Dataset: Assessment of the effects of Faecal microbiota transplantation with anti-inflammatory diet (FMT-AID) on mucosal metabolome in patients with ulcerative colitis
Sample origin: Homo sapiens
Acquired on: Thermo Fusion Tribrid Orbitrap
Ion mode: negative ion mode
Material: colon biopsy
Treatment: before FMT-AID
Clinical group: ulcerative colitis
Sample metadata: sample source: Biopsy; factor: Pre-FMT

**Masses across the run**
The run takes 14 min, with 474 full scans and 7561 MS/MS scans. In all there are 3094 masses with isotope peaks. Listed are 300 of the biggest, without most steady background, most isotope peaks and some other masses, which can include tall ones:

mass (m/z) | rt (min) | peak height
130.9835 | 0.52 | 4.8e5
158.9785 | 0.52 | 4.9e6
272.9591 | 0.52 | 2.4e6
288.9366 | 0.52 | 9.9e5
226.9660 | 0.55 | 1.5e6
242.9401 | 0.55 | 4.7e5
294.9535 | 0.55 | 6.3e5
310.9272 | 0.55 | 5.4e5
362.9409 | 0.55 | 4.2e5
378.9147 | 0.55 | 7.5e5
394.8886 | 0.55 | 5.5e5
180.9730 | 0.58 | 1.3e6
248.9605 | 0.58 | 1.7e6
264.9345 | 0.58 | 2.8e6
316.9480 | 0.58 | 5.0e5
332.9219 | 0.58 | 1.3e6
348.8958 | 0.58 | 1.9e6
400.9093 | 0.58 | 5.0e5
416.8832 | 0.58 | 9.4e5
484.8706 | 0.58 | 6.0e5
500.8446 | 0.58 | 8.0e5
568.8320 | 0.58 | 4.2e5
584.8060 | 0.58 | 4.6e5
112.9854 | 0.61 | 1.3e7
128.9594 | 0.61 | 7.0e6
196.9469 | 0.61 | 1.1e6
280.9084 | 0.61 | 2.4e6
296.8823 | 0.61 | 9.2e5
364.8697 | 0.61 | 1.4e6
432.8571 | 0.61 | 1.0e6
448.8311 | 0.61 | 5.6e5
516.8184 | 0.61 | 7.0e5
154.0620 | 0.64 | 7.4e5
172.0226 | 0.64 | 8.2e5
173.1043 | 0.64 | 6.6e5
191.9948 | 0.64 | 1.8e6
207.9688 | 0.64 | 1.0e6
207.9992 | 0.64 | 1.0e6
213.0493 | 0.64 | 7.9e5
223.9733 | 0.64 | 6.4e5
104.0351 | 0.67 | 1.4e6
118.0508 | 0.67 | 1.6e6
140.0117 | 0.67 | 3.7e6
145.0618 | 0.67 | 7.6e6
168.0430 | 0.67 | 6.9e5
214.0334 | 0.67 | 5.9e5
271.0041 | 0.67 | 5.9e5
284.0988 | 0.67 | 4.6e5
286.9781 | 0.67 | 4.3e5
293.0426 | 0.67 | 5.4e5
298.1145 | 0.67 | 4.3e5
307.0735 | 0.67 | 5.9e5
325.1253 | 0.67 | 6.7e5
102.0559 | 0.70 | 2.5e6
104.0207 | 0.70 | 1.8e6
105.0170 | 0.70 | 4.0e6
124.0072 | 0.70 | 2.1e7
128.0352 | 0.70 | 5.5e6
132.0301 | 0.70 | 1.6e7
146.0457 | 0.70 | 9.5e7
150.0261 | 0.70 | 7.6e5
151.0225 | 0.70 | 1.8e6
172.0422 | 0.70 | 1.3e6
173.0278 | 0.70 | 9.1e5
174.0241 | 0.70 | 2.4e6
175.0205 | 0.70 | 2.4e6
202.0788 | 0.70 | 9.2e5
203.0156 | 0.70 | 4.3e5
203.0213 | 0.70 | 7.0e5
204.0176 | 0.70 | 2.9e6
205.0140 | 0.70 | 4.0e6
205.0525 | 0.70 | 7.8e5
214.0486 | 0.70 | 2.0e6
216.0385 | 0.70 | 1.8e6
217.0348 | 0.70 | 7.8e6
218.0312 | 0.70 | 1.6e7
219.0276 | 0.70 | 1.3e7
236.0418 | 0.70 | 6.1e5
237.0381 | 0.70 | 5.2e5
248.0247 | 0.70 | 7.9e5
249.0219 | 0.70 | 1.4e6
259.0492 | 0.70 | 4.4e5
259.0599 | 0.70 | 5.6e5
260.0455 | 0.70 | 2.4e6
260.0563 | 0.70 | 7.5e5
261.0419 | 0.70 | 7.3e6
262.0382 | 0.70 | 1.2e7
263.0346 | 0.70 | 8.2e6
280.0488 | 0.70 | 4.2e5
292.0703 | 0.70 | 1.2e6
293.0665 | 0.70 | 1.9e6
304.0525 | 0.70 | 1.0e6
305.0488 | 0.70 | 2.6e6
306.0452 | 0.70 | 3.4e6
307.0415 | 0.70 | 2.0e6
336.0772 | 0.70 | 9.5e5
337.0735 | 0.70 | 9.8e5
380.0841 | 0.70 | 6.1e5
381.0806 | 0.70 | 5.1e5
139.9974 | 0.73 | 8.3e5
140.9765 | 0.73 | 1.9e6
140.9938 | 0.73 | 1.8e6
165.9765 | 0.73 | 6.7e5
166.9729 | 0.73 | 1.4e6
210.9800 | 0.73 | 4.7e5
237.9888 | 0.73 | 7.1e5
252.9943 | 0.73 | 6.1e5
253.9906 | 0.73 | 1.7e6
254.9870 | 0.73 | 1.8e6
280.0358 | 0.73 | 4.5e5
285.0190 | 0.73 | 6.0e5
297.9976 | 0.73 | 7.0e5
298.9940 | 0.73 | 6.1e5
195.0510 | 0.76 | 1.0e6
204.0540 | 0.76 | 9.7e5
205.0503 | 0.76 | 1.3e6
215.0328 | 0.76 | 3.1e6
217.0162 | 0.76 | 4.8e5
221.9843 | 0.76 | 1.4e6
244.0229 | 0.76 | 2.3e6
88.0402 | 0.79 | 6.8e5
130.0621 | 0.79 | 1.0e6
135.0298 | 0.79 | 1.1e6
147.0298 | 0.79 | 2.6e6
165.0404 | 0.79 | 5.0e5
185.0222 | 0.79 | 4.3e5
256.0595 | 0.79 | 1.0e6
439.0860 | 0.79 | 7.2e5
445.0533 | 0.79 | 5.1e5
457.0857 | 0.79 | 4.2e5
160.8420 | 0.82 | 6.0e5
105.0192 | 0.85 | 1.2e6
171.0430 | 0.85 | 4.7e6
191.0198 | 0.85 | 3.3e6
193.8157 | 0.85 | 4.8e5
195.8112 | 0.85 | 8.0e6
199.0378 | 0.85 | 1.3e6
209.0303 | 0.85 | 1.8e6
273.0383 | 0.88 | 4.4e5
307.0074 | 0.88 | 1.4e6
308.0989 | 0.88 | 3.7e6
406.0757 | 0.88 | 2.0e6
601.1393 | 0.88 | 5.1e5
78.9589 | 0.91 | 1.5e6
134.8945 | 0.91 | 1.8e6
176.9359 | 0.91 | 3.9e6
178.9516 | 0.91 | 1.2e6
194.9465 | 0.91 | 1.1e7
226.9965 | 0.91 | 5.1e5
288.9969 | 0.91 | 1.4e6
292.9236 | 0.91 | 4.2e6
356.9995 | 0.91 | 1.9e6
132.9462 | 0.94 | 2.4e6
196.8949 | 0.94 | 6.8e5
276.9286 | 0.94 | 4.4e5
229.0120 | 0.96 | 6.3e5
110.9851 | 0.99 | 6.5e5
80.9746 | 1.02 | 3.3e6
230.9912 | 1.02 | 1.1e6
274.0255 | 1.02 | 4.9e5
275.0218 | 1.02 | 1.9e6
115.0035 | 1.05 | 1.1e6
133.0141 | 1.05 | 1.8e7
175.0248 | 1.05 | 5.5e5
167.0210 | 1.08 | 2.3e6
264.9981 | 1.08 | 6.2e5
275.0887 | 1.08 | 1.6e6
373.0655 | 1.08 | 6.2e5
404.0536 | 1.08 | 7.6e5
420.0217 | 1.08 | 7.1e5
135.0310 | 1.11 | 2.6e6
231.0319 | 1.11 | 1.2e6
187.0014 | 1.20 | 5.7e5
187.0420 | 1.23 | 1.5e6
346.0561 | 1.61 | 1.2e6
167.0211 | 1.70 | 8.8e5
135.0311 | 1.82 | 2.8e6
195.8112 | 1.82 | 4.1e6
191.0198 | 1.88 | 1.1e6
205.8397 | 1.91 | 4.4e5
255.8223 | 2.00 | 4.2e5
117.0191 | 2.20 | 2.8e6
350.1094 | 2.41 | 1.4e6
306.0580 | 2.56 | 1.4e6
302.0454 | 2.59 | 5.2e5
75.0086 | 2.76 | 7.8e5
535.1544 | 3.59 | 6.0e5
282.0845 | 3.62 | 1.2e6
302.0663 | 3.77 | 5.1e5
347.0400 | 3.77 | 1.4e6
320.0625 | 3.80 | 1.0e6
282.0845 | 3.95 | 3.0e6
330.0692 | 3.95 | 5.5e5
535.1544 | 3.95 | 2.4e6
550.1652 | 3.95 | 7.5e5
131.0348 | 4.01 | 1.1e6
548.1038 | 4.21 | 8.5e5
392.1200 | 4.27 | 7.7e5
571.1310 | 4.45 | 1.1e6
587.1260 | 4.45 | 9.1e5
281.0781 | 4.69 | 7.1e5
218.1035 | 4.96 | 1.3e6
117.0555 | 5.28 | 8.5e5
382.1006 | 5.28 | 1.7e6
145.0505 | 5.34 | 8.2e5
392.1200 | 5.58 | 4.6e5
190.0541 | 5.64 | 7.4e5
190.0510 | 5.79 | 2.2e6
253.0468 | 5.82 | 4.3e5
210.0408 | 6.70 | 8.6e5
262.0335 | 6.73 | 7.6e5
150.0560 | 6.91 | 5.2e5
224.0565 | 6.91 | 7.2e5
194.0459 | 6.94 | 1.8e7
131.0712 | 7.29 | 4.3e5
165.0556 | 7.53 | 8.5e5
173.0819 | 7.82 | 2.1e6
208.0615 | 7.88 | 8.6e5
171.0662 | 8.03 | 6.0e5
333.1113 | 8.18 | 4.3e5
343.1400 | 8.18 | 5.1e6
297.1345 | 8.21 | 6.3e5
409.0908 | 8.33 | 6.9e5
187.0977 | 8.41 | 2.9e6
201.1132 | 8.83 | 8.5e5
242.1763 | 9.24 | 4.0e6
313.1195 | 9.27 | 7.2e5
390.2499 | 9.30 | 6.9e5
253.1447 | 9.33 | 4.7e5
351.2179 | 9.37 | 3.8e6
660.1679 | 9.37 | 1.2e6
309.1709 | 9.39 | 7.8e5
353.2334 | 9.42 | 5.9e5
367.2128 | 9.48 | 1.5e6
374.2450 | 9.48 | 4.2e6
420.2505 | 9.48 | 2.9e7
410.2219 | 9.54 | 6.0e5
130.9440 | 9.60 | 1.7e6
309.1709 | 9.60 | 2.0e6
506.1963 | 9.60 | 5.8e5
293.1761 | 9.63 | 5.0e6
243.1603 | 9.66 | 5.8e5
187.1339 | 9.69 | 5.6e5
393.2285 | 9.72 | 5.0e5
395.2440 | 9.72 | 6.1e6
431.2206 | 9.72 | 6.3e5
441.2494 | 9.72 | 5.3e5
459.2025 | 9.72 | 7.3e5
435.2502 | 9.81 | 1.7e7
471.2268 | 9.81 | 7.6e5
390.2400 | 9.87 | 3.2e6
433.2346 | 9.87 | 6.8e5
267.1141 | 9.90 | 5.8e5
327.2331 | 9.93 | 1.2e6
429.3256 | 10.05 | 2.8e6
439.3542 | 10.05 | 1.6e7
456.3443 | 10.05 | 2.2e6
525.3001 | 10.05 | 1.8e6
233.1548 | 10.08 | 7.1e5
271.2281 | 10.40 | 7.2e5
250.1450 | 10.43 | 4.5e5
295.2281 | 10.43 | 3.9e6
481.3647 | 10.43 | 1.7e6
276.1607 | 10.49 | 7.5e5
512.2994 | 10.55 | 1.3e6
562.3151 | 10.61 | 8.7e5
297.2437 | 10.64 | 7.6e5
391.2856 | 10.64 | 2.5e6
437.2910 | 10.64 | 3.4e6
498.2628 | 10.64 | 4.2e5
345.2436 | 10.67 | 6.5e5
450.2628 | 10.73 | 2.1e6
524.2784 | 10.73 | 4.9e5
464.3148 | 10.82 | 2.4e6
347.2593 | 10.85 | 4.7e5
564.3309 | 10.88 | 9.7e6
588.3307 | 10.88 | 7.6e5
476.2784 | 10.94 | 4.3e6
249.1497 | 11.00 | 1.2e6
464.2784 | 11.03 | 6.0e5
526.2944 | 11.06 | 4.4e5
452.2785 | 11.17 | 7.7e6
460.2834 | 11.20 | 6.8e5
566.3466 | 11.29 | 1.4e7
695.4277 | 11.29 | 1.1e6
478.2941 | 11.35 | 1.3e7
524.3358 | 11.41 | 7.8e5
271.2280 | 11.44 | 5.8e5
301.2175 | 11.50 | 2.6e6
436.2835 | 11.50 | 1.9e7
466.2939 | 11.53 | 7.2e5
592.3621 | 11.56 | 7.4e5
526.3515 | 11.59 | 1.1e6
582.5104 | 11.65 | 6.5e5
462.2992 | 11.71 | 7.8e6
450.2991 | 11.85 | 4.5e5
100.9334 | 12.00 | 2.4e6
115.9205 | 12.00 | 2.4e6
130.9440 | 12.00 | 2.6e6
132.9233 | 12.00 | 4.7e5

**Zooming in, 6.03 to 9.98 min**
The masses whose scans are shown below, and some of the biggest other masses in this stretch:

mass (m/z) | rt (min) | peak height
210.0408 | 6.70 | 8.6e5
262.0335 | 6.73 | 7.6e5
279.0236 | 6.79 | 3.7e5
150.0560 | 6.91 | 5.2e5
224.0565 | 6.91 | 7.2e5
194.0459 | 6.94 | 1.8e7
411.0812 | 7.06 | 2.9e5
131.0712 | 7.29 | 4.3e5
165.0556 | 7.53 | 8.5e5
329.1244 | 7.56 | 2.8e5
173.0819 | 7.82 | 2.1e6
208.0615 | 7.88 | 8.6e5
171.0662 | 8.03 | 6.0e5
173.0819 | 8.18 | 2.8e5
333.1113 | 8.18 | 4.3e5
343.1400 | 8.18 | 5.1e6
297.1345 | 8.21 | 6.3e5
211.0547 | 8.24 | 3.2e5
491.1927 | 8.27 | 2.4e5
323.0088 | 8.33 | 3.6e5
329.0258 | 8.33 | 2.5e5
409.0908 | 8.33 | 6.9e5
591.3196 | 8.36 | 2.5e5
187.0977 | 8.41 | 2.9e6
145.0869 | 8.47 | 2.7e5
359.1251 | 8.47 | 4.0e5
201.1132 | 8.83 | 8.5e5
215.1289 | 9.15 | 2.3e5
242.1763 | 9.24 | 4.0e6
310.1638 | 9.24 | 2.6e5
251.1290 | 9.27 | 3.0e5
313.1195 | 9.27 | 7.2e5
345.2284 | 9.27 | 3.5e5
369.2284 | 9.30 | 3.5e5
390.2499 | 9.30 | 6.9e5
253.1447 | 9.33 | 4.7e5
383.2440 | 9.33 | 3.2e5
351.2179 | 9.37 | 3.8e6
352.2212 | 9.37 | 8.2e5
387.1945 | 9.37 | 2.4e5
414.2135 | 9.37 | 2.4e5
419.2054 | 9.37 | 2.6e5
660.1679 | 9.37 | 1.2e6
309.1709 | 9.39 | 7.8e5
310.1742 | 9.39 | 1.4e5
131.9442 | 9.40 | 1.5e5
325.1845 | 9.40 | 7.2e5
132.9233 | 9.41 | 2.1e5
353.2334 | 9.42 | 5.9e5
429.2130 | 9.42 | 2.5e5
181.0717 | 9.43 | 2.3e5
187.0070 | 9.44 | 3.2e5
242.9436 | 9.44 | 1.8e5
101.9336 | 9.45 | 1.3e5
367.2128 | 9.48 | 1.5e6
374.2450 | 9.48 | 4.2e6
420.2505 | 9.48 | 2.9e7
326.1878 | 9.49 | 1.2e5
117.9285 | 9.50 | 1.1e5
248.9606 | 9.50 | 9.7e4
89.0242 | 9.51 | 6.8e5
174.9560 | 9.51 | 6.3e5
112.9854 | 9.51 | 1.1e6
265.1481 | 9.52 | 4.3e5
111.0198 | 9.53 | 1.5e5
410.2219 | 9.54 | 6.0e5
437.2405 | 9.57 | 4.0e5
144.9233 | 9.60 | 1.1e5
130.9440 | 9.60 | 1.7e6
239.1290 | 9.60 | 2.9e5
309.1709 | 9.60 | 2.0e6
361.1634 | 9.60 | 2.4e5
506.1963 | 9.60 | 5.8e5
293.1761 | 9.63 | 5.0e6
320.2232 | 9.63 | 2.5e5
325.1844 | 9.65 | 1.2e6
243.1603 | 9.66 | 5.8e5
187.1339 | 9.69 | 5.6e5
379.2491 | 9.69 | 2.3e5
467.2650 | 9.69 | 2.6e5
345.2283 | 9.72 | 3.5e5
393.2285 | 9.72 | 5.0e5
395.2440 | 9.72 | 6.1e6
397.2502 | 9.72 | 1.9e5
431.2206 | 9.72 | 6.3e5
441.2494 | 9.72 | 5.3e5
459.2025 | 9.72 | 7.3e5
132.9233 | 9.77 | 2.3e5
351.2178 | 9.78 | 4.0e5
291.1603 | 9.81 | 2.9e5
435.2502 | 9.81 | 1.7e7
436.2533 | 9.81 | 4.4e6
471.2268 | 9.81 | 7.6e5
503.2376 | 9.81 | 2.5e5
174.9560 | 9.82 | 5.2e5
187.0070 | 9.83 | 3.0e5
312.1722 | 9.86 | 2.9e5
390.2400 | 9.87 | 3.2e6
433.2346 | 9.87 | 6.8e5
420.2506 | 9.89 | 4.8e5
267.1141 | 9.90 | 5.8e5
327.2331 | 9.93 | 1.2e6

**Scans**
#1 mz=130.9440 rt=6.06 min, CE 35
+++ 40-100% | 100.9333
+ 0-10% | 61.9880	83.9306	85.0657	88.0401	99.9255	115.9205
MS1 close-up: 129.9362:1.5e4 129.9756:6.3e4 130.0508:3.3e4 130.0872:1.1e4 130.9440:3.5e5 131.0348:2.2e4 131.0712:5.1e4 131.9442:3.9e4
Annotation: Reads as inorganic or metal-containing ion. Confidence 0.80.

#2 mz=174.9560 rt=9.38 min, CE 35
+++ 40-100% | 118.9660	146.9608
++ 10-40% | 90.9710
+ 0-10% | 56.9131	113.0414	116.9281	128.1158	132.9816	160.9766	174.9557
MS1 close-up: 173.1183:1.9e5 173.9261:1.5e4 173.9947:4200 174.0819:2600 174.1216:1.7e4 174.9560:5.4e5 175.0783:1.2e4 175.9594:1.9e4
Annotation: Probably not a sample metabolite as such: calcium adduct ion, CaC3H3O6-. Confidence 0.89.

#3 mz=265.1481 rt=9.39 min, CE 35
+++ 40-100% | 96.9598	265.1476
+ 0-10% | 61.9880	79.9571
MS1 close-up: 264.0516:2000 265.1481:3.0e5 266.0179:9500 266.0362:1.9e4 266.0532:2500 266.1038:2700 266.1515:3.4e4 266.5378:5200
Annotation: [M-H]- of C12H26O4S; probably Dodecyl sulfate, CCCCCCCCCCCCOS(=O)(=O)O or a near isomer. Confidence 0.74. Likely class: Organic sulfuric acids and derivatives.

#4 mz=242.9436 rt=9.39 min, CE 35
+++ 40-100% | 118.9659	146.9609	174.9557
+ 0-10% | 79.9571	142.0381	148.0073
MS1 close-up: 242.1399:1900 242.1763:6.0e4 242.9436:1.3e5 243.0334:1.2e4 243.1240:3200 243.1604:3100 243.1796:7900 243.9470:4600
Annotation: Reads as inorganic or metal-containing ion. This scan alone may not settle the call. Confidence 0.78.

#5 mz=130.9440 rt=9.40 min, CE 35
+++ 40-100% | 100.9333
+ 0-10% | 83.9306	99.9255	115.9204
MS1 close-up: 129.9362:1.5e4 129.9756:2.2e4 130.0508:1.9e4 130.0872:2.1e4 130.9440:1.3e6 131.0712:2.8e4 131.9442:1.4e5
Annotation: Reads as inorganic or metal-containing ion. Confidence 0.80.

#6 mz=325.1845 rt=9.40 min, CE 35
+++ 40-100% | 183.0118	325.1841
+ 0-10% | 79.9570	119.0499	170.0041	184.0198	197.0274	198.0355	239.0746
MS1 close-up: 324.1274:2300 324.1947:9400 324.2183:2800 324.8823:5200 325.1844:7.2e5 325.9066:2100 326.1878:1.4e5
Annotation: [M-H]- of C18H30O3S; a weak lead is 4-dodecan-6-ylbenzenesulfonic acid, CCCCCCC(CCCCC)c1ccc(S(=O)(=O)O)cc1 or something close to it. Confidence 0.52. Likely class: Benzene and substituted derivatives.

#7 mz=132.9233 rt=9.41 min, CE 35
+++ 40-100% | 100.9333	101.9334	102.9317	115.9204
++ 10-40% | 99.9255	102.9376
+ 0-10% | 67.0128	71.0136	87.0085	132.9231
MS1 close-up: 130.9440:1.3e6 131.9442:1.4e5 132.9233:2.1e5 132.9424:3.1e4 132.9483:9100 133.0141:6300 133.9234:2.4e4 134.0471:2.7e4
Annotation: Reads as inorganic or metal-containing ion. Confidence 0.80.

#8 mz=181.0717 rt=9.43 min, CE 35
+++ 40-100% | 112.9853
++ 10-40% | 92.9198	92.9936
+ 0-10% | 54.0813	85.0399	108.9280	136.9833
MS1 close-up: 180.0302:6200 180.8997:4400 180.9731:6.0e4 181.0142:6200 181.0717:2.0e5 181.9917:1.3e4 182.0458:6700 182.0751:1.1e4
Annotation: Best ion formula, uncertain: C6H13O6-. Some main peaks are unassigned, so the spectrum may be mixed.

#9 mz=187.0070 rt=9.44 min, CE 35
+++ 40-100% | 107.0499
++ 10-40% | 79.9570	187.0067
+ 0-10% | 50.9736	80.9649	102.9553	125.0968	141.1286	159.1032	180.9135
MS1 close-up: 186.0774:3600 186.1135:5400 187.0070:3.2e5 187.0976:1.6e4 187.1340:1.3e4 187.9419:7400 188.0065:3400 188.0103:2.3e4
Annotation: Precursor loses SO3 to 107.0499. Likely p-Cresol sulfate, Cc1ccc(OS(=O)(=O)O)cc1 (C7H8O4S, [M-H]-). Confidence 0.74. Likely class: Organic sulfuric acids and derivatives.
Candidates for C7H8O4S [M-H]-, with the chance of each: p-Cresol sulfate, Cc1ccc(OS(=O)(=O)O)cc1 (0.74); o-cresol sulfate, Cc1ccccc1OS(=O)(=O)O (0.05); something else (0.21)

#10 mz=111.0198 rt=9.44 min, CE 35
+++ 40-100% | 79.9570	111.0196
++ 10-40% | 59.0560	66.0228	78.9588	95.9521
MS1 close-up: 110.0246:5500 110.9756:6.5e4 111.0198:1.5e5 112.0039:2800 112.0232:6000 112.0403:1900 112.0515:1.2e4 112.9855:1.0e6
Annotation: Reads as inorganic or metal-containing ion. Confidence 0.65.

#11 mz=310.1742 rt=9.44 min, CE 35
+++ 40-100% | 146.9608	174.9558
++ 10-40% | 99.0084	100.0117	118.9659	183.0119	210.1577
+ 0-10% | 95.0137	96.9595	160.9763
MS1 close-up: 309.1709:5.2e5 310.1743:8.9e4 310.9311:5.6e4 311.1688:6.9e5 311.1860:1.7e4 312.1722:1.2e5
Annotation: The ion is C17H25O5-. What was isolated is the M+1 isotope of that ion.

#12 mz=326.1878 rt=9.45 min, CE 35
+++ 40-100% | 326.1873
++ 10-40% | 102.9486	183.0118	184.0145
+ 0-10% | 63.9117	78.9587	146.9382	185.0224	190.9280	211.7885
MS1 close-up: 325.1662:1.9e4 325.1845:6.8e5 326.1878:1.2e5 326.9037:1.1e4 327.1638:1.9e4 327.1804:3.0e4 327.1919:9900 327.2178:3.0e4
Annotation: The ion is C18H29O3S-. What was isolated is the M+1 isotope of that ion.

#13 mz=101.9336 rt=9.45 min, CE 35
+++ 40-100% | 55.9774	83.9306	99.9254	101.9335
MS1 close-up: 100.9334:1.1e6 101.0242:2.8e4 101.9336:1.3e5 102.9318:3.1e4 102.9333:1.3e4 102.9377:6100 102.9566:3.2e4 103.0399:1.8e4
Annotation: Reads as inorganic or metal-containing ion. This scan alone may not settle the call. Confidence 0.78.

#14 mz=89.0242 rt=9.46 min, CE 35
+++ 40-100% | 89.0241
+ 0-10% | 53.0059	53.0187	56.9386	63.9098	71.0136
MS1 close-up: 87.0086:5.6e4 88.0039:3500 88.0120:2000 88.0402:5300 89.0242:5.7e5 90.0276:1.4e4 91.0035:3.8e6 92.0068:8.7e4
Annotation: Precursor loses H2O to 71.0136. Best ion formula, uncertain: C3H5O3-.

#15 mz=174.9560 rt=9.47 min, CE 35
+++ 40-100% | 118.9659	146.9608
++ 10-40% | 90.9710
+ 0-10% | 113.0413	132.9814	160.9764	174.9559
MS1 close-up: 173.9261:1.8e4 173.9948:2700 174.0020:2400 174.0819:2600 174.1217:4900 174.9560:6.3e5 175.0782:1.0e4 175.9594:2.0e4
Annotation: Probably not a sample metabolite as such: calcium adduct ion, CaC3H3O6-. Confidence 0.89.

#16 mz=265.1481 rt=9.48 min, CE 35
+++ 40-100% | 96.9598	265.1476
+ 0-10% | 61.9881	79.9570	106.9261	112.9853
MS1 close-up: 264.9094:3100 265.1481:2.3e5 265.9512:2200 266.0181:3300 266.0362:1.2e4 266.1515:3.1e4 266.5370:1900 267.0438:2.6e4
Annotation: [M-H]- of C12H26O4S; probably Dodecyl sulfate, CCCCCCCCCCCCOS(=O)(=O)O or a near isomer. Confidence 0.73. Likely class: Organic sulfuric acids and derivatives.

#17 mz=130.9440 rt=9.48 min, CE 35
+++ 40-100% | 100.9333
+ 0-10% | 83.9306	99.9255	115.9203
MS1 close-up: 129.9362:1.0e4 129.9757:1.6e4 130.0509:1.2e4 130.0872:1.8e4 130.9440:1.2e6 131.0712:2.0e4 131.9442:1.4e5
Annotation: Reads as inorganic or metal-containing ion. Confidence 0.80.

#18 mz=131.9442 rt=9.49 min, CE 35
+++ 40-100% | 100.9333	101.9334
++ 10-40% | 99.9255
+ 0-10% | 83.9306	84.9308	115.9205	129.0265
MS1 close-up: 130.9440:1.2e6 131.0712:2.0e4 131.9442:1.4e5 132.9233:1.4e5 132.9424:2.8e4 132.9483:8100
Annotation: Reads as inorganic or metal-containing ion. Confidence 0.80.

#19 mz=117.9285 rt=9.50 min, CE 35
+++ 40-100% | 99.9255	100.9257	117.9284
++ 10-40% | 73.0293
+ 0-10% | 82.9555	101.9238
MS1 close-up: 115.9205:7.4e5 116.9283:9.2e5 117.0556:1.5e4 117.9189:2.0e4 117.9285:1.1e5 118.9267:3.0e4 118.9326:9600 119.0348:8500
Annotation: Reads as inorganic or metal-containing ion. Confidence 0.80.

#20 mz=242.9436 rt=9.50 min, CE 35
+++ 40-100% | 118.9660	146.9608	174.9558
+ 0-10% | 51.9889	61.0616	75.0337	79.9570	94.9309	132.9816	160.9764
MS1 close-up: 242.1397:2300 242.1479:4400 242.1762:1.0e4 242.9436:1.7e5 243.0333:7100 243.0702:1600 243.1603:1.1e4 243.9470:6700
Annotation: Reads as inorganic or metal-containing ion. This scan alone may not settle the call. Confidence 0.78.

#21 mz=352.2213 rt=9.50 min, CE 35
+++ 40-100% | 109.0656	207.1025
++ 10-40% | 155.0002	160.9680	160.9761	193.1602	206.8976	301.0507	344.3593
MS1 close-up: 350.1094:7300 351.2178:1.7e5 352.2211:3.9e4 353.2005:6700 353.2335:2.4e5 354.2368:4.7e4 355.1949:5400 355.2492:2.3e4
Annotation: Best ion formula, uncertain: C20H31O5-. What was isolated is the M+1 isotope of that ion.

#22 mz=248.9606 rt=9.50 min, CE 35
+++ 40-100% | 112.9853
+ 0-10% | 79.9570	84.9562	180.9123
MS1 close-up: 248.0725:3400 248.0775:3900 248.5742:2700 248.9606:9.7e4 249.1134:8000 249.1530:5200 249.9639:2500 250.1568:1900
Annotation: Reads as inorganic or metal-containing ion. Confidence 0.65.

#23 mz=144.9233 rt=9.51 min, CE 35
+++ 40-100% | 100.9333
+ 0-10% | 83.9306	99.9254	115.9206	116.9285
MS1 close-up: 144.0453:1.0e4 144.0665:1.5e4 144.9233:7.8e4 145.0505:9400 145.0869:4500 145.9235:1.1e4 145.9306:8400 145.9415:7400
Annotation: Reads as inorganic or metal-containing ion. Confidence 0.80.

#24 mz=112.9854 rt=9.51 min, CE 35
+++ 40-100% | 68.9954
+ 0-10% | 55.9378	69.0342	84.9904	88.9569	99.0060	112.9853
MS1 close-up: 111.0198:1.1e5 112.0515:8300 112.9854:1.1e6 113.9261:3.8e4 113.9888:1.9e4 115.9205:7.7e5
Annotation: Precursor loses CO2 to 68.9954. Assigned product ions: 84.9904 CF3O-, 68.9954 CF3-. Likely Trifluoroacetic acid, O=C(O)C(F)(F)F (C2HF3O2, [M-H]-). Confidence 0.81. Likely class: Carboxylic acids and derivatives.
Candidates for C2HF3O2 [M-H]-, with the chance of each: Trifluoroacetic acid, O=C(O)C(F)(F)F (0.81); something else (0.19)

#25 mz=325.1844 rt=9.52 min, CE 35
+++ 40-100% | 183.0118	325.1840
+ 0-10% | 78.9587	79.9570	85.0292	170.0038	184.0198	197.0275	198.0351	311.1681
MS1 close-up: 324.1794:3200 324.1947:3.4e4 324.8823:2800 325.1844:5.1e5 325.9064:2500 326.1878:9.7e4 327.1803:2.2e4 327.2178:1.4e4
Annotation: [M-H]- of C18H30O3S; a weak lead is 4-dodecan-6-ylbenzenesulfonic acid, CCCCCCC(CCCCC)c1ccc(S(=O)(=O)O)cc1 or something close to it. Confidence 0.52. Likely class: Benzene and substituted derivatives.

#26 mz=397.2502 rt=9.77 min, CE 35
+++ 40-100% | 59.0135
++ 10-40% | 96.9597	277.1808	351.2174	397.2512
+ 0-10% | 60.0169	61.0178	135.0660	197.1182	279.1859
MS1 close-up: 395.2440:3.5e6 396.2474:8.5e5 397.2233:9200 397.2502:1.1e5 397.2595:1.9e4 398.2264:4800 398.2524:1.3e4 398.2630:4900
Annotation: Unassigned.

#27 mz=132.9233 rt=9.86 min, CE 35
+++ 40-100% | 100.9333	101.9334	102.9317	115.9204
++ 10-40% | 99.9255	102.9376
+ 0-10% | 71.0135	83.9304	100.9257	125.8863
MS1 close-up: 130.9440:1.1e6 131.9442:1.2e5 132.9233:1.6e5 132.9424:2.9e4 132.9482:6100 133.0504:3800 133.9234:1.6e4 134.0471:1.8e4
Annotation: Reads as inorganic or metal-containing ion. Confidence 0.80.

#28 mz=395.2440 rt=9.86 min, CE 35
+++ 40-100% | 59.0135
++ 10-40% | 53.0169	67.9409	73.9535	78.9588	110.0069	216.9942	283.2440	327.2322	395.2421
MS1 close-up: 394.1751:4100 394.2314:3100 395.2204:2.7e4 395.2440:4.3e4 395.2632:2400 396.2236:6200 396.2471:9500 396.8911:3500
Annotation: The ion is C22H35O6-. This scan alone may not settle the call.

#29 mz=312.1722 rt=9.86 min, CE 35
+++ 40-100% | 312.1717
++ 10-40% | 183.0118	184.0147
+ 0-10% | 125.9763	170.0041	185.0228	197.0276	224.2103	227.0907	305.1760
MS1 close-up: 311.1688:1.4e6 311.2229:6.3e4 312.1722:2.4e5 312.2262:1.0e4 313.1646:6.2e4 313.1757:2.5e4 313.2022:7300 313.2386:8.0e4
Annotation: Likely formula C17H28O3S ([M-H]-, ion C17H27O3S-). Confidence 0.93. Likely class: Benzene and substituted derivatives. What was isolated is the M+1 isotope of that ion.

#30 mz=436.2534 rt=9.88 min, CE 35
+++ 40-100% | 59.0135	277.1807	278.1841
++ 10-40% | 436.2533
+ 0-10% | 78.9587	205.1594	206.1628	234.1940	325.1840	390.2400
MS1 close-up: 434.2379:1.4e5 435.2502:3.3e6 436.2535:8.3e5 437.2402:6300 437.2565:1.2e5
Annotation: Likely formula C23H36N2O6 ([M-H]-, ion C23H35N2O6-). Confidence 0.90. Likely class: Carboxylic acids and derivatives. What was isolated is the M+1 isotope of that ion.

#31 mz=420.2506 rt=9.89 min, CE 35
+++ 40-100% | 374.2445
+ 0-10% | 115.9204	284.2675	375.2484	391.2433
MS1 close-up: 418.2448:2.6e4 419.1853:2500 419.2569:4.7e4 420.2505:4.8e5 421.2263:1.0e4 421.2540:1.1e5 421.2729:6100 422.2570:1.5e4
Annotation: Precursor loses CH2O2 to 374.2445. Best ion formula, uncertain: C22H34N3O5-. Confidence 0.56.

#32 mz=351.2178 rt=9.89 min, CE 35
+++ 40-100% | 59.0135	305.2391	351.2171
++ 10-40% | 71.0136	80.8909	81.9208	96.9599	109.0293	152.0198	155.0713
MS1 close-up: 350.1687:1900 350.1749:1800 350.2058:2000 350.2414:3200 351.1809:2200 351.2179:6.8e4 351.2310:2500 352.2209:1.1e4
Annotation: Best ion formula, uncertain: C20H31O5-. Confidence 0.84.

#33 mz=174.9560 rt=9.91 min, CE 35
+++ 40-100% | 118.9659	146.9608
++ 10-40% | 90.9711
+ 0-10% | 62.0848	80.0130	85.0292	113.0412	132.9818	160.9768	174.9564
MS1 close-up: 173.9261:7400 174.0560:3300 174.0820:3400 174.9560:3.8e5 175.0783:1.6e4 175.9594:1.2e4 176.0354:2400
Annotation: Probably not a sample metabolite as such: calcium adduct ion, CaC3H3O6-. Confidence 0.89.

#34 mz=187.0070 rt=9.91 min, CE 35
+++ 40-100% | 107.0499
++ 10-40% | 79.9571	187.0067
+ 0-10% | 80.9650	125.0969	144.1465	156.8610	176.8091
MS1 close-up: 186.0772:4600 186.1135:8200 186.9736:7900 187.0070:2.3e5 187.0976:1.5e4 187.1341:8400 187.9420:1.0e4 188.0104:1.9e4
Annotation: Precursor loses SO3 to 107.0499. Peaks explained: 107.0499 C7H7O-, 80.9650 HO3S-. Likely p-Cresol sulfate, Cc1ccc(OS(=O)(=O)O)cc1 (C7H8O4S, [M-H]-). Confidence 0.74. Likely class: Organic sulfuric acids and derivatives.
Candidates for C7H8O4S [M-H]-, with the chance of each: p-Cresol sulfate, Cc1ccc(OS(=O)(=O)O)cc1 (0.74); o-cresol sulfate, Cc1ccccc1OS(=O)(=O)O (0.05); something else (0.21)

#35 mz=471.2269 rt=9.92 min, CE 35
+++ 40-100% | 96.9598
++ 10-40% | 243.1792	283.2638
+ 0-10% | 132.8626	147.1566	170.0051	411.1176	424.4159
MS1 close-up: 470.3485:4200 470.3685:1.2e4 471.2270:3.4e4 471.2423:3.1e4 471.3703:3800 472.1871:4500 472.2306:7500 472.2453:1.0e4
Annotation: The ion is C23H36ClN2O6-. This scan alone may not settle the call. Some main peaks are unassigned, so the spectrum may be mixed. The spectrum may be mixed.

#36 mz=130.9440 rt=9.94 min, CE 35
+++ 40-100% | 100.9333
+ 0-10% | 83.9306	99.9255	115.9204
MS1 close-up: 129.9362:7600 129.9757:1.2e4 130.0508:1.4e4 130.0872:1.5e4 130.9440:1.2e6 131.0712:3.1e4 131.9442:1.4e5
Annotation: Reads as inorganic or metal-containing ion. Confidence 0.80.

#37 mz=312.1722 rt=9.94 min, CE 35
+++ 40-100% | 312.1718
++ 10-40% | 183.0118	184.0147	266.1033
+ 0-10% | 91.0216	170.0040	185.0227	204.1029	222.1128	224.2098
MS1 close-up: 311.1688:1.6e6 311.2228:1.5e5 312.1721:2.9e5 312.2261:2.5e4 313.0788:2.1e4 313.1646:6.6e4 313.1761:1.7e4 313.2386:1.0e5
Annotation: The ion is C17H27O3S-. What was isolated is the M+1 isotope of that ion.

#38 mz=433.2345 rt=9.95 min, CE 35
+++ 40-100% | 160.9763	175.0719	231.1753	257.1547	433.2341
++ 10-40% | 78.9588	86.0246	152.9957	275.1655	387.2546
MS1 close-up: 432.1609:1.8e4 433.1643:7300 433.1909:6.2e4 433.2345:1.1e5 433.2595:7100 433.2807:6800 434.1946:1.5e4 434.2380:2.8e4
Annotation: No confident match or formula.

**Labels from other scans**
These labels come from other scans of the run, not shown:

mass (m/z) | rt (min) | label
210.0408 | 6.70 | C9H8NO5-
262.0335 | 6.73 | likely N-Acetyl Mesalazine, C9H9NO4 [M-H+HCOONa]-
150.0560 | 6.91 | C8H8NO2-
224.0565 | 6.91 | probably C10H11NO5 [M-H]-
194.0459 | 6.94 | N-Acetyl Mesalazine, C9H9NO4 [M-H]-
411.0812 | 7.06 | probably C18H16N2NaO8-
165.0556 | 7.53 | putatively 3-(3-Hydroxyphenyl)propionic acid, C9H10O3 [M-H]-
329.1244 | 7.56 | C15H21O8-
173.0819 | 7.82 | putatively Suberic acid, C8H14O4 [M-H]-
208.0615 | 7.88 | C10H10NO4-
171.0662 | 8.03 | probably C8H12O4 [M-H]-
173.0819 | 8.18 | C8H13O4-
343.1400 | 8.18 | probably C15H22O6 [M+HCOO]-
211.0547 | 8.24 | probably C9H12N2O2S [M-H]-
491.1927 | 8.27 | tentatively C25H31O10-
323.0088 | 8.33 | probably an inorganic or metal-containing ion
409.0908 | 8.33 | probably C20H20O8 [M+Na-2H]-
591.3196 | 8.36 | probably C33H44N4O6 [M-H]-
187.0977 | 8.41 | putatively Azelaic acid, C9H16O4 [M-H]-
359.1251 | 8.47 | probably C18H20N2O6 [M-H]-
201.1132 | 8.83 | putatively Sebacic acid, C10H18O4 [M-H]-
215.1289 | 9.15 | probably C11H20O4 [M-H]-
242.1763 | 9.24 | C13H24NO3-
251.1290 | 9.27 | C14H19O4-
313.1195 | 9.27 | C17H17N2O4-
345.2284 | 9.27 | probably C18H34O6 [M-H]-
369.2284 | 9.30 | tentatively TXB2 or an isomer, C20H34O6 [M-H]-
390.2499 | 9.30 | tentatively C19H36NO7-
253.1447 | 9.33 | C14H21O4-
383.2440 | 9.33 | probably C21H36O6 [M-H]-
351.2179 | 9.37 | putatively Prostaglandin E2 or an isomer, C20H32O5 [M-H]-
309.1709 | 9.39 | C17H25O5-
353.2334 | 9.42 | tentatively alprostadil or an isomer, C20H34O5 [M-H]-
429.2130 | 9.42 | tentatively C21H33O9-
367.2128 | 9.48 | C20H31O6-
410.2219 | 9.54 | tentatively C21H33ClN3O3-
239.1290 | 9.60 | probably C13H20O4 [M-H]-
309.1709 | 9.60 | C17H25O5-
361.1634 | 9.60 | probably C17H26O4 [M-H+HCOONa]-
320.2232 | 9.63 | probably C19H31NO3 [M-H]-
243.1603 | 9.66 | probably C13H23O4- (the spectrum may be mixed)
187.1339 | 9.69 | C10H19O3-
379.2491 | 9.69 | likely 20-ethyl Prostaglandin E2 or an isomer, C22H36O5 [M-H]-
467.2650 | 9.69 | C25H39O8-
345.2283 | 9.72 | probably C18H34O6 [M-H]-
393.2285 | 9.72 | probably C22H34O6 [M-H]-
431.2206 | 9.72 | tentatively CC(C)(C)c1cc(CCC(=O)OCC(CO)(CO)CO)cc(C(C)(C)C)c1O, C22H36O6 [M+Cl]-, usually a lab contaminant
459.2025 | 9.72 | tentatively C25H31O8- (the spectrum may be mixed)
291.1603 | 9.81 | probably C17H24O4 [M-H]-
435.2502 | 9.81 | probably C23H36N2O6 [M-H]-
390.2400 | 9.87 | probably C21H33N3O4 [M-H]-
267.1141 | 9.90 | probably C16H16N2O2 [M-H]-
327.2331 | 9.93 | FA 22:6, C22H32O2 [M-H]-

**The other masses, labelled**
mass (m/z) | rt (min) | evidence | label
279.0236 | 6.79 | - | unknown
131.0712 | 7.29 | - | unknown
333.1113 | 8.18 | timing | probably [M+Cl]- of the molecule that gives 343.1400 (C15H22O6)
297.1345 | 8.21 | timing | probably [M-H]- of the molecule that gives 343.1400 (C15H22O6)
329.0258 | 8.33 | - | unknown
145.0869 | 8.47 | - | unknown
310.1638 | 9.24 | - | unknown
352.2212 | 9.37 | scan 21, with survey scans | probably an isotope peak of 351.2179
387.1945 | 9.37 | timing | probably [M+Cl]- of the molecule that gives 351.2179 (putatively Prostaglandin E2 or an isomer)
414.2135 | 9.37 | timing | probably [M+NO3]- of the molecule that gives 351.2179 (putatively Prostaglandin E2 or an isomer)
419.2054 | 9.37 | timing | probably [M-H+HCOONa]- of the molecule that gives 351.2179 (putatively Prostaglandin E2 or an isomer)
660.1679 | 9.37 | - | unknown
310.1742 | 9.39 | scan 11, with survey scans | probably an isotope peak of 309.1709
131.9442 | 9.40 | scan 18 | probably an inorganic or metal-containing ion
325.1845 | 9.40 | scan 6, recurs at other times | tentatively 4-dodecan-6-ylbenzenesulfonic acid or an isomer, C18H30O3S [M-H]-, usually a lab contaminant (perhaps background, or a peak's tail)
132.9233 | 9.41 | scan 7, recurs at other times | probably an inorganic or metal-containing ion (perhaps background, or a peak's tail)
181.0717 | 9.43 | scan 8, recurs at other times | tentatively C6H13O6- (the spectrum may be mixed) (perhaps background, or a peak's tail)
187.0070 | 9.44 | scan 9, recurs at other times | likely p-Cresol sulfate, C7H8O4S [M-H]- (perhaps background, or a peak's tail)
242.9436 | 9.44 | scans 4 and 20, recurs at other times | probably an inorganic or metal-containing ion (perhaps background, or a peak's tail)
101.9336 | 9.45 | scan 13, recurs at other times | probably an inorganic or metal-containing ion (perhaps background, or a peak's tail)
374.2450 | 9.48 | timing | probably [M-H]- of the molecule that gives 410.2219 (tentatively C21H33N3O3)
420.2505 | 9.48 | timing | probably [M+HCOO]- of the molecule that gives 410.2219 (tentatively C21H33N3O3)
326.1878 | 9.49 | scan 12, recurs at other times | perhaps an isotope peak of C18H29O3S- (perhaps background, or a peak's tail)
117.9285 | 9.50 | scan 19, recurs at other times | probably an inorganic or metal-containing ion (perhaps background, or a peak's tail)
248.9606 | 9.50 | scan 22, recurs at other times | probably an inorganic or metal-containing ion (perhaps background, or a peak's tail)
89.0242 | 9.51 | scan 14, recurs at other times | tentatively C3H5O3- (perhaps background, or a peak's tail)
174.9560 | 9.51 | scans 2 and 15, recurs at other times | probably a calcium adduct ion (perhaps background, or a peak's tail)
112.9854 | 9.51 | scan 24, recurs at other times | likely Trifluoroacetic acid, C2HF3O2 [M-H]-, usually a lab contaminant (perhaps background, or a peak's tail)
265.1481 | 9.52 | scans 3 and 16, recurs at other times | likely Dodecyl sulfate or an isomer, C12H26O4S [M-H]-, usually a lab contaminant (perhaps background, or a peak's tail)
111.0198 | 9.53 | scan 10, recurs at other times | probably an inorganic or metal-containing ion (perhaps background, or a peak's tail)
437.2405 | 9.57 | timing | probably [M+NO3]- of the molecule that gives 410.2219 (tentatively C21H33N3O3)
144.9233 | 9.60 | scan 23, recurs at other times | probably an inorganic or metal-containing ion (perhaps background, or a peak's tail)
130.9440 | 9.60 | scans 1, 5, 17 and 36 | probably an inorganic or metal-containing ion
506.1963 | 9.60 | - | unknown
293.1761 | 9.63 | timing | probably [M-H]- of the molecule that gives 361.1634 (C17H26O4)
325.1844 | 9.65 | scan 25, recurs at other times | tentatively 4-dodecan-6-ylbenzenesulfonic acid or an isomer, C18H30O3S [M-H]-, usually a lab contaminant (perhaps background, or a peak's tail)
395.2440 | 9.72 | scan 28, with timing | probably [M-H]- of the molecule that gives 431.2206 (C22H36O6), usually a lab contaminant
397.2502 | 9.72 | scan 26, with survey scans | probably an isotope peak of 395.2440
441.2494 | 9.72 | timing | probably [M+HCOO]- of the molecule that gives 431.2206 (C22H36O6), usually a lab contaminant
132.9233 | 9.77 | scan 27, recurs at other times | probably an inorganic or metal-containing ion (perhaps background, or a peak's tail)
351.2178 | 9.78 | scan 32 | tentatively C20H31O5-
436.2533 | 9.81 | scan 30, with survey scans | probably an isotope peak of 435.2502
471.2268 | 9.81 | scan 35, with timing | probably [M+Cl]- of the molecule that gives 435.2502 (C23H36N2O6)
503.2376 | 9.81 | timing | probably [M-H+HCOONa]- of the molecule that gives 435.2502 (C23H36N2O6)
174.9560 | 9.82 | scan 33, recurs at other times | probably a calcium adduct ion (perhaps background, or a peak's tail)
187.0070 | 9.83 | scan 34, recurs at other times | likely p-Cresol sulfate, C7H8O4S [M-H]- (perhaps background, or a peak's tail)
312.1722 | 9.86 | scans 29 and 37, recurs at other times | perhaps an isotope peak of C17H27O3S- (perhaps background, or a peak's tail)
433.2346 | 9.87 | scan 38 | unknown
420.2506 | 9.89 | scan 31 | tentatively C22H34N3O5-

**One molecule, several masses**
- At 8.18 min, 3 masses probably come from one molecule, C15H22O6: 343.1400 [M+HCOO]-, 297.1345 [M-H]- and 333.1113 [M+Cl]-.
- At 9.37 min, 4 masses probably come from one molecule, putatively Prostaglandin E2 or an isomer (C20H32O5): 351.2179 [M-H]-, 387.1945 [M+Cl]-, 414.2135 [M+NO3]- and 419.2054 [M-H+HCOONa]-.
- At 9.54 min, 4 masses probably come from one molecule, C21H33N3O3: 410.2219 [M+Cl]-, 374.2450 [M-H]-, 420.2505 [M+HCOO]- and 437.2405 [M+NO3]-.
- At 9.60 min, 2 masses probably come from one molecule, C17H26O4: 361.1634 [M-H+HCOONa]- and 293.1761 [M-H]-.
- At 9.72 min, 3 masses probably come from one molecule, tentatively CC(C)(C)c1cc(CCC(=O)OCC(CO)(CO)CO)cc(C(C)(C)C)c1O (C22H36O6), usually a lab contaminant: 431.2206 [M+Cl]-, 395.2440 [M-H]- and 441.2494 [M+HCOO]-.
- At 9.81 min, 3 masses probably come from one molecule, C23H36N2O6: 435.2502 [M-H]-, 471.2268 [M+Cl]- and 503.2376 [M-H+HCOONa]-.